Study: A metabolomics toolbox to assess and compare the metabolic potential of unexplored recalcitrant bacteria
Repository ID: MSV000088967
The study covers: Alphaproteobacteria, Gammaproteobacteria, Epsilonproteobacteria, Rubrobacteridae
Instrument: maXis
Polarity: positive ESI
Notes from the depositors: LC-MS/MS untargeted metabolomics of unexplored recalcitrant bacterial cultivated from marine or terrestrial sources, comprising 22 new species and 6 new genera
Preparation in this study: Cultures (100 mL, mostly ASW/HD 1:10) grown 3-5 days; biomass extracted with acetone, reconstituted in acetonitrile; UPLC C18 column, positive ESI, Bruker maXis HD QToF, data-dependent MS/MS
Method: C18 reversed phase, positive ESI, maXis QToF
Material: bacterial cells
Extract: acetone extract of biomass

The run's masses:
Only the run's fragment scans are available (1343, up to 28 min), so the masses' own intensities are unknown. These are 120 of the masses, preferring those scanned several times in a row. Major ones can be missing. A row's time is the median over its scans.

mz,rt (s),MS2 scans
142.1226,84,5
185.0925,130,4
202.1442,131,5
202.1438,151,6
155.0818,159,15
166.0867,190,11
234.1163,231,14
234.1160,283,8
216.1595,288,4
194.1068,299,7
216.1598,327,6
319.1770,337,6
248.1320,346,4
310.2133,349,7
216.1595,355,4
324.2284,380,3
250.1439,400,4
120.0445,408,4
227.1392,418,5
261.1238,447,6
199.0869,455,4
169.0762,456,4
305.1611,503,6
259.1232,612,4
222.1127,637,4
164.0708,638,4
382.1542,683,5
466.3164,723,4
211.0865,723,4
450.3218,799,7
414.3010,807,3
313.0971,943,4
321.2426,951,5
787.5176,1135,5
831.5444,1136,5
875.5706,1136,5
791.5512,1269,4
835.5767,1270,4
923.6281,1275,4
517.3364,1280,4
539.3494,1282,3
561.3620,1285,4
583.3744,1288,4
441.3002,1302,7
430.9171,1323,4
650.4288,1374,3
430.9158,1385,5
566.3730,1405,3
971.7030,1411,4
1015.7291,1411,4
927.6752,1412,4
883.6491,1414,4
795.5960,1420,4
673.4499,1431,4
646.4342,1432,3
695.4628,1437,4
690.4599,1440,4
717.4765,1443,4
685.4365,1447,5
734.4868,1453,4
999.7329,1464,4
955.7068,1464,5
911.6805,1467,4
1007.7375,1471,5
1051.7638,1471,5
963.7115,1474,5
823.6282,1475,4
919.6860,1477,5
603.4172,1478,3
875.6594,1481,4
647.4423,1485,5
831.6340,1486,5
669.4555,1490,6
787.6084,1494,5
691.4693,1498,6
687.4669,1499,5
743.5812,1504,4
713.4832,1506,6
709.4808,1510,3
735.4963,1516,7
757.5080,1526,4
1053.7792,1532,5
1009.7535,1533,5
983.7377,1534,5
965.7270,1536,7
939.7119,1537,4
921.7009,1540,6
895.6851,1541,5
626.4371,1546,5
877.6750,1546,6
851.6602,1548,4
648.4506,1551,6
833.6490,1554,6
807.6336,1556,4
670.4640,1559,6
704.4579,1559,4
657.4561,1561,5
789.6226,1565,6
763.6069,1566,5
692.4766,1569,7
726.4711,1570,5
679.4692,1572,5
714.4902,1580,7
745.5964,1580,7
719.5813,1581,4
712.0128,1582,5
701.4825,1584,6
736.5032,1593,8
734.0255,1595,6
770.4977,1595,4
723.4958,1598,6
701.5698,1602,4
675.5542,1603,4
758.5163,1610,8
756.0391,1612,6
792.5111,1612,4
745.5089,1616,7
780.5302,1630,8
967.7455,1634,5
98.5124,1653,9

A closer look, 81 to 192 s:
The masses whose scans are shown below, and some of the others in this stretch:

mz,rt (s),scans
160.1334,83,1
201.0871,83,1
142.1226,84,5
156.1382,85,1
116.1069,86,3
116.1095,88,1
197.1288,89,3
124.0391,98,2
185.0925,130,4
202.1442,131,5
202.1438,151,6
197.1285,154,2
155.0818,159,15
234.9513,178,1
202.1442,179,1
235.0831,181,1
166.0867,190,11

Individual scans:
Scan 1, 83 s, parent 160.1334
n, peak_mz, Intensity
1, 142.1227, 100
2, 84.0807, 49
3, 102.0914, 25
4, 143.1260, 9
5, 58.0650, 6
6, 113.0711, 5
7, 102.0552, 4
Composition C8H18NO2+; not identified further.
Peaks: 58.0650 = C3H8N+ | 84.0807 = C5H10N+ loss of C3H8O2 | 102.0552 = C4H8NO2+ loss of C4H10 | 102.0914 = C5H12NO+ loss of C3H6O | 142.1227 = C8H16NO+ loss of H2O

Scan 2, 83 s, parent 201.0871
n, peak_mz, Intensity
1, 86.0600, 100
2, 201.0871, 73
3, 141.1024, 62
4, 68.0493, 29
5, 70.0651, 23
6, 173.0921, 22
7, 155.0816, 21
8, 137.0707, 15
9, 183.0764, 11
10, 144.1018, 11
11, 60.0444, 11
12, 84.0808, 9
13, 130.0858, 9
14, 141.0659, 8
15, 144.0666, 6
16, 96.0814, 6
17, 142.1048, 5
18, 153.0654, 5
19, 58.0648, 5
Likely formula C8H12N2O4 ([M+H]+, ion C8H13N2O4+). Likely class: Carboxylic acids and derivatives.
Ranked candidates: O=C1C(CO)N=C(O)C2CC(O)CN12 as [M+H]+, p=20% | Hydroxyprolyl-Serine, O=C(O)C(CO)NC(=O)C1CC(O)CN1 as [M+H-H2O]+, p=9% | O=C1C(CO)NC(=O)C2(O)CCCN12 as [M+H]+ (in silico), p=7% | NC1COC2CCC(C(=O)O)N2C1=O as [M+H]+, p=3% | none of these, p=61%
Peaks: 58.0648 = C3H8N+ | 60.0444 = C2H6NO+ | 68.0493 = C4H6N+ | 70.0651 = C4H8N+ | 84.0808 = C5H10N+ | 86.0600 = C4H8NO+ | 96.0814 = C6H10N+ | 130.0858 = C6H12NO2+ loss of C2HNO2 | 137.0707 = C7H9N2O+ loss of CH2O2 + H2O | 141.0659 = C6H9N2O2+ loss of C2H4O2 | 144.0666 = C6H10NO3+ loss of C2H3NO | 153.0654 = C7H9N2O2+ loss of CH4O2 | 155.0816 = C7H11N2O2+ loss of CH2O2 | 173.0921 = C7H13N2O3+ loss of CO | 183.0764 = C8H11N2O3+ loss of H2O | 201.0871 = precursor

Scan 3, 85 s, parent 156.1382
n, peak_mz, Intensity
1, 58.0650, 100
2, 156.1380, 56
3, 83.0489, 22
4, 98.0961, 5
Likely Triacetonamine, CC1(C)CC(=O)CC(C)(C)N1 or a close isomer (C9H17NO, [M+H]+).
Ranked candidates for C9H17NO [M+H]+: Triacetonamine, CC1(C)CC(=O)CC(C)(C)N1, p=46% | none of these, p=54%
Peaks: 58.0650 = C3H8N+ loss of C6H10O | 83.0489 = C5H7O+ loss of C4H11N | 98.0961 = C6H12N+ loss of C3H6O | 156.1380 = precursor

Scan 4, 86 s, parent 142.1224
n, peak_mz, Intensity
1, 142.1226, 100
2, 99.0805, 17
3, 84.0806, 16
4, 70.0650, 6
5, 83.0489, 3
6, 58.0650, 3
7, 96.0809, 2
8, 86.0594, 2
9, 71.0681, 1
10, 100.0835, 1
Composition C8H16NO+; not identified further.
Peaks: 58.0650 = C3H8N+ loss of C5H8O | 70.0650 = C4H8N+ loss of C4H8O | 83.0489 = C5H7O+ loss of C3H9N | 84.0806 = C5H10N+ loss of C3H6O | 86.0594 = C4H8NO+ loss of C4H8 | 96.0809 = C6H10N+ loss of C2H6O | 99.0805 = C6H11O+ loss of C2H5N | 142.1226 = precursor

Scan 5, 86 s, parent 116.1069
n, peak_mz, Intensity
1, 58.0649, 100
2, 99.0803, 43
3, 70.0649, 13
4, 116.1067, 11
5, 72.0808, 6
Composition C6H14NO+; not identified further.
Peaks: 58.0649 = C3H8N+ loss of C3H6O | 70.0649 = C4H8N+ loss of C2H6O | 72.0808 = C4H10N+ loss of C2H4O | 99.0803 = C6H11O+ loss of NH3 | 116.1067 = precursor

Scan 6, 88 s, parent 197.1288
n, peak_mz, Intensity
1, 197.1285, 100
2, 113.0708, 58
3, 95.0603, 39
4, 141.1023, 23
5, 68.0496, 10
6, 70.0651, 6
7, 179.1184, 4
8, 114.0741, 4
Composition C10H17N2O2+; not identified further.
Peaks: 68.0496 = C4H6N+ | 70.0651 = C4H8N+ | 95.0603 = C5H7N2+ | 113.0708 = C5H9N2O+ loss of C5H8O | 141.1023 = C7H13N2O+ loss of C3H4O | 179.1184 = C10H15N2O+ loss of H2O | 197.1285 = precursor

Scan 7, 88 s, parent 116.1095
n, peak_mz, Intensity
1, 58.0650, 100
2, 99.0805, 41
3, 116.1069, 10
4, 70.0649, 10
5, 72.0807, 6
Composition C6H14NO+; not identified further.
Peaks: 58.0650 = C3H8N+ loss of C3H6O | 70.0649 = C4H8N+ loss of C2H6O | 72.0807 = C4H10N+ loss of C2H4O | 99.0805 = C6H11O+ loss of NH3 | 116.1069 = precursor

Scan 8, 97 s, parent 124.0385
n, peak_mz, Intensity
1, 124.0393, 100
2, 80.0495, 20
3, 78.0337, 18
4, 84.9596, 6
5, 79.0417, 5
Tentatively nicotinic acid, O=C(O)c1cccnc1 (C6H5NO2, [M+H]+).
Ranked candidates for C6H5NO2 [M+H]+: nicotinic acid, O=C(O)c1cccnc1, p=58% | Isonicotinic acid, O=C(O)c1ccncc1, p=5% | C=C1N=CC=C1C(=O)O (in silico), p=3% | none of these, p=34%
Peaks: 78.0337 = C5H4N+ loss of CH2O2 | 79.0417 = C5H5N+• | 80.0495 = C5H6N+ loss of CO2 | 124.0393 = precursor

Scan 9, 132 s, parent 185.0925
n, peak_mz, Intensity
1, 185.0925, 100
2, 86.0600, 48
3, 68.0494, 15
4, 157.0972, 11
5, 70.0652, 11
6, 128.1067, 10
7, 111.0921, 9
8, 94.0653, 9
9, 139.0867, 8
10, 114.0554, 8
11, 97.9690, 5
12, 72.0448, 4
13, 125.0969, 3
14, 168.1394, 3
Likely formula C8H12N2O3 ([M+H]+, ion C8H13N2O3+). Likely class: Carboxylic acids and derivatives.
Ranked candidates for C8H12N2O3 [M+H]+: S,R,R-cyclo(Ala, OHPro), CC1N=C(O)C2CC(O)CN2C1=O, p=47% | CN1CC(=O)N2CC(O)CC2C1=O, p=8% | CC1NC(=O)C2C(O)CCN2C1=O (in silico), p=3% | none of these, p=42%
Peaks: 68.0494 = C4H6N+ | 70.0652 = C4H8N+ | 72.0448 = C3H6NO+ | 86.0600 = C4H8NO+ loss of C4H5NO2 | 94.0653 = C6H8N+ loss of C2H5NO3 | 111.0921 = C6H11N2+ loss of C2H2O3 | 114.0554 = C5H8NO2+ loss of C3H5NO | 139.0867 = C7H11N2O+ loss of CH2O2 | 157.0972 = C7H13N2O2+ loss of CO | 185.0925 = precursor

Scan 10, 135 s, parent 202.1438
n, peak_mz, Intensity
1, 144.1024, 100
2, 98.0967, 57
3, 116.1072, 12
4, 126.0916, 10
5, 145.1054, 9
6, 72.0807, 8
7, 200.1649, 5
[M+H]+ of C10H19NO3, probably CC(=O)CC(C)NC(C(=O)O)C(C)C. Likely class: Carboxylic acids and derivatives.
Ranked candidates for C10H19NO3 [M+H]+: CC(=O)CC(C)NC(C(=O)O)C(C)C, p=72% | none of these, p=28%
Peaks: 72.0807 = C4H10N+ valine immonium | 98.0967 = C6H12N+ | 116.1072 = C6H14NO+ loss of C4H6O2 | 126.0916 = C7H12NO+ loss of C3H8O2 | 144.1024 = C7H14NO2+ loss of C3H6O

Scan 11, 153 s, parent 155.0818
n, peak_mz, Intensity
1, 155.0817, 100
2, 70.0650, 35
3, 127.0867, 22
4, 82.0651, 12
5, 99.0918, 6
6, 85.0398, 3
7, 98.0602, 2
[M+H]+ of C7H10N2O2: Cyclo-prolylglycine, O=C1NCC(=O)N2CCCC12, or an isomer much like it. Likely class: Carboxylic acids and derivatives.
Peaks: 70.0650 = C4H8N+ loss of C3H3NO2 | 82.0651 = C5H8N+ loss of C2H3NO2 | 85.0398 = C3H5N2O+ loss of C4H6O | 98.0602 = C5H8NO+ loss of C2H3NO | 99.0918 = C5H11N2+ loss of C2O2 | 127.0867 = C6H11N2O+ loss of CO | 155.0817 = precursor

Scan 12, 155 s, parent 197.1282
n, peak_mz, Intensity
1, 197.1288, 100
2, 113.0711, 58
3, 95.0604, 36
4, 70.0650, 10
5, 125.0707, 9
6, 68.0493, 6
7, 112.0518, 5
Likely formula C10H16N2O2 ([M+H]+, ion C10H17N2O2+).
Peaks: 68.0493 = C4H6N+ | 70.0650 = C4H8N+ | 95.0604 = C5H7N2+ | 113.0711 = C5H9N2O+ loss of C5H8O | 125.0707 = C6H9N2O+ loss of C4H8O | 197.1288 = precursor

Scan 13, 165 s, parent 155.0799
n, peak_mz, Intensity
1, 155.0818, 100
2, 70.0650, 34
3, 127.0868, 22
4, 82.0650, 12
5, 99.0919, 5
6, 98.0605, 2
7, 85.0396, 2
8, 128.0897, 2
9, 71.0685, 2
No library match. Formula: undetermined. By mass alone: 99.0919 C5H11N2+, 85.0396 C3H5N2O+, 82.0650 C5H8N+, 70.0650 C4H8N+. Often a marker: 70.0650 (proline immonium); isomers are possible.

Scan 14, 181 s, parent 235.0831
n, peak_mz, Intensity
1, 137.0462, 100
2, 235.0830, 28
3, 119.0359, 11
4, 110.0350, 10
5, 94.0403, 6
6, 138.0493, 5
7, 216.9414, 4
Likely formula C10H10N4O3 ([M+H]+, ion C10H11N4O3+).
Ranked candidates: 5-(6-oxo-1H-purin-9-yl)oxolane-2-carbaldehyde, O=CC1CCC(n2cnc3c(=O)[nH]cnc32)O1 as [M+H]+, p=17% | Deoxyinosine, O=c1[nH]cnc2c1ncn2C1CC(O)C(CO)O1 as [M+H-H2O]+, p=7% | none of these, p=76%
Peaks: 94.0403 = C4H4N3+ | 110.0350 = C4H4N3O+ | 119.0359 = C5H3N4+ | 137.0462 = C5H5N4O+ loss of C5H6O2 | 235.0830 = precursor

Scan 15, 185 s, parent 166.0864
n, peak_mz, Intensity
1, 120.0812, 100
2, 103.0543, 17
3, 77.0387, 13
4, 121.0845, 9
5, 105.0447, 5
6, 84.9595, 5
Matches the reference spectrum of Phenylalanine. Formula C9H11NO2, ion [M+H]+, structure NC(Cc1ccccc1)C(=O)O. Class: Organic acids and derivatives > Carboxylic acids and derivatives.
Peaks: 77.0387 = C6H5+ loss of C3H7NO2 | 103.0543 = C8H7+ loss of CH5NO2 | 120.0812 = C8H10N+ loss of CH2O2

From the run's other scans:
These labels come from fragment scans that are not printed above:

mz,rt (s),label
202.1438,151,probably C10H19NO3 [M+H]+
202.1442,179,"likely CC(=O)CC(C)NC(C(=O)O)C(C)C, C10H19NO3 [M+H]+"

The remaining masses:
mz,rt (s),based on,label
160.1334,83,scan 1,C8H18NO2+
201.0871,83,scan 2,probably C8H12N2O4 [M+H]+
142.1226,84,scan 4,C8H16NO+
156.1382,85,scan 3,"likely Triacetonamine or an isomer, C9H17NO [M+H]+, usually a lab contaminant"
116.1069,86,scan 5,C6H14NO+
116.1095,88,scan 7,C6H14NO+
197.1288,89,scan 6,C10H17N2O2+
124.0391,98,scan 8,"tentatively nicotinic acid, C6H5NO2 [M+H]+"
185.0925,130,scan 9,probably C8H12N2O3 [M+H]+
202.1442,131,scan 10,"likely CC(=O)CC(C)NC(C(=O)O)C(C)C, C10H19NO3 [M+H]+"
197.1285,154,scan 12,probably C10H16N2O2 [M+H]+
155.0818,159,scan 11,"Cyclo-prolylglycine or an isomer, C7H10N2O2 [M+H]+"
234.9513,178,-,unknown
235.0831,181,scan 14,probably C10H10N4O3 [M+H]+
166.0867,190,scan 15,"putatively Phenylalanine, C9H11NO2 [M+H]+"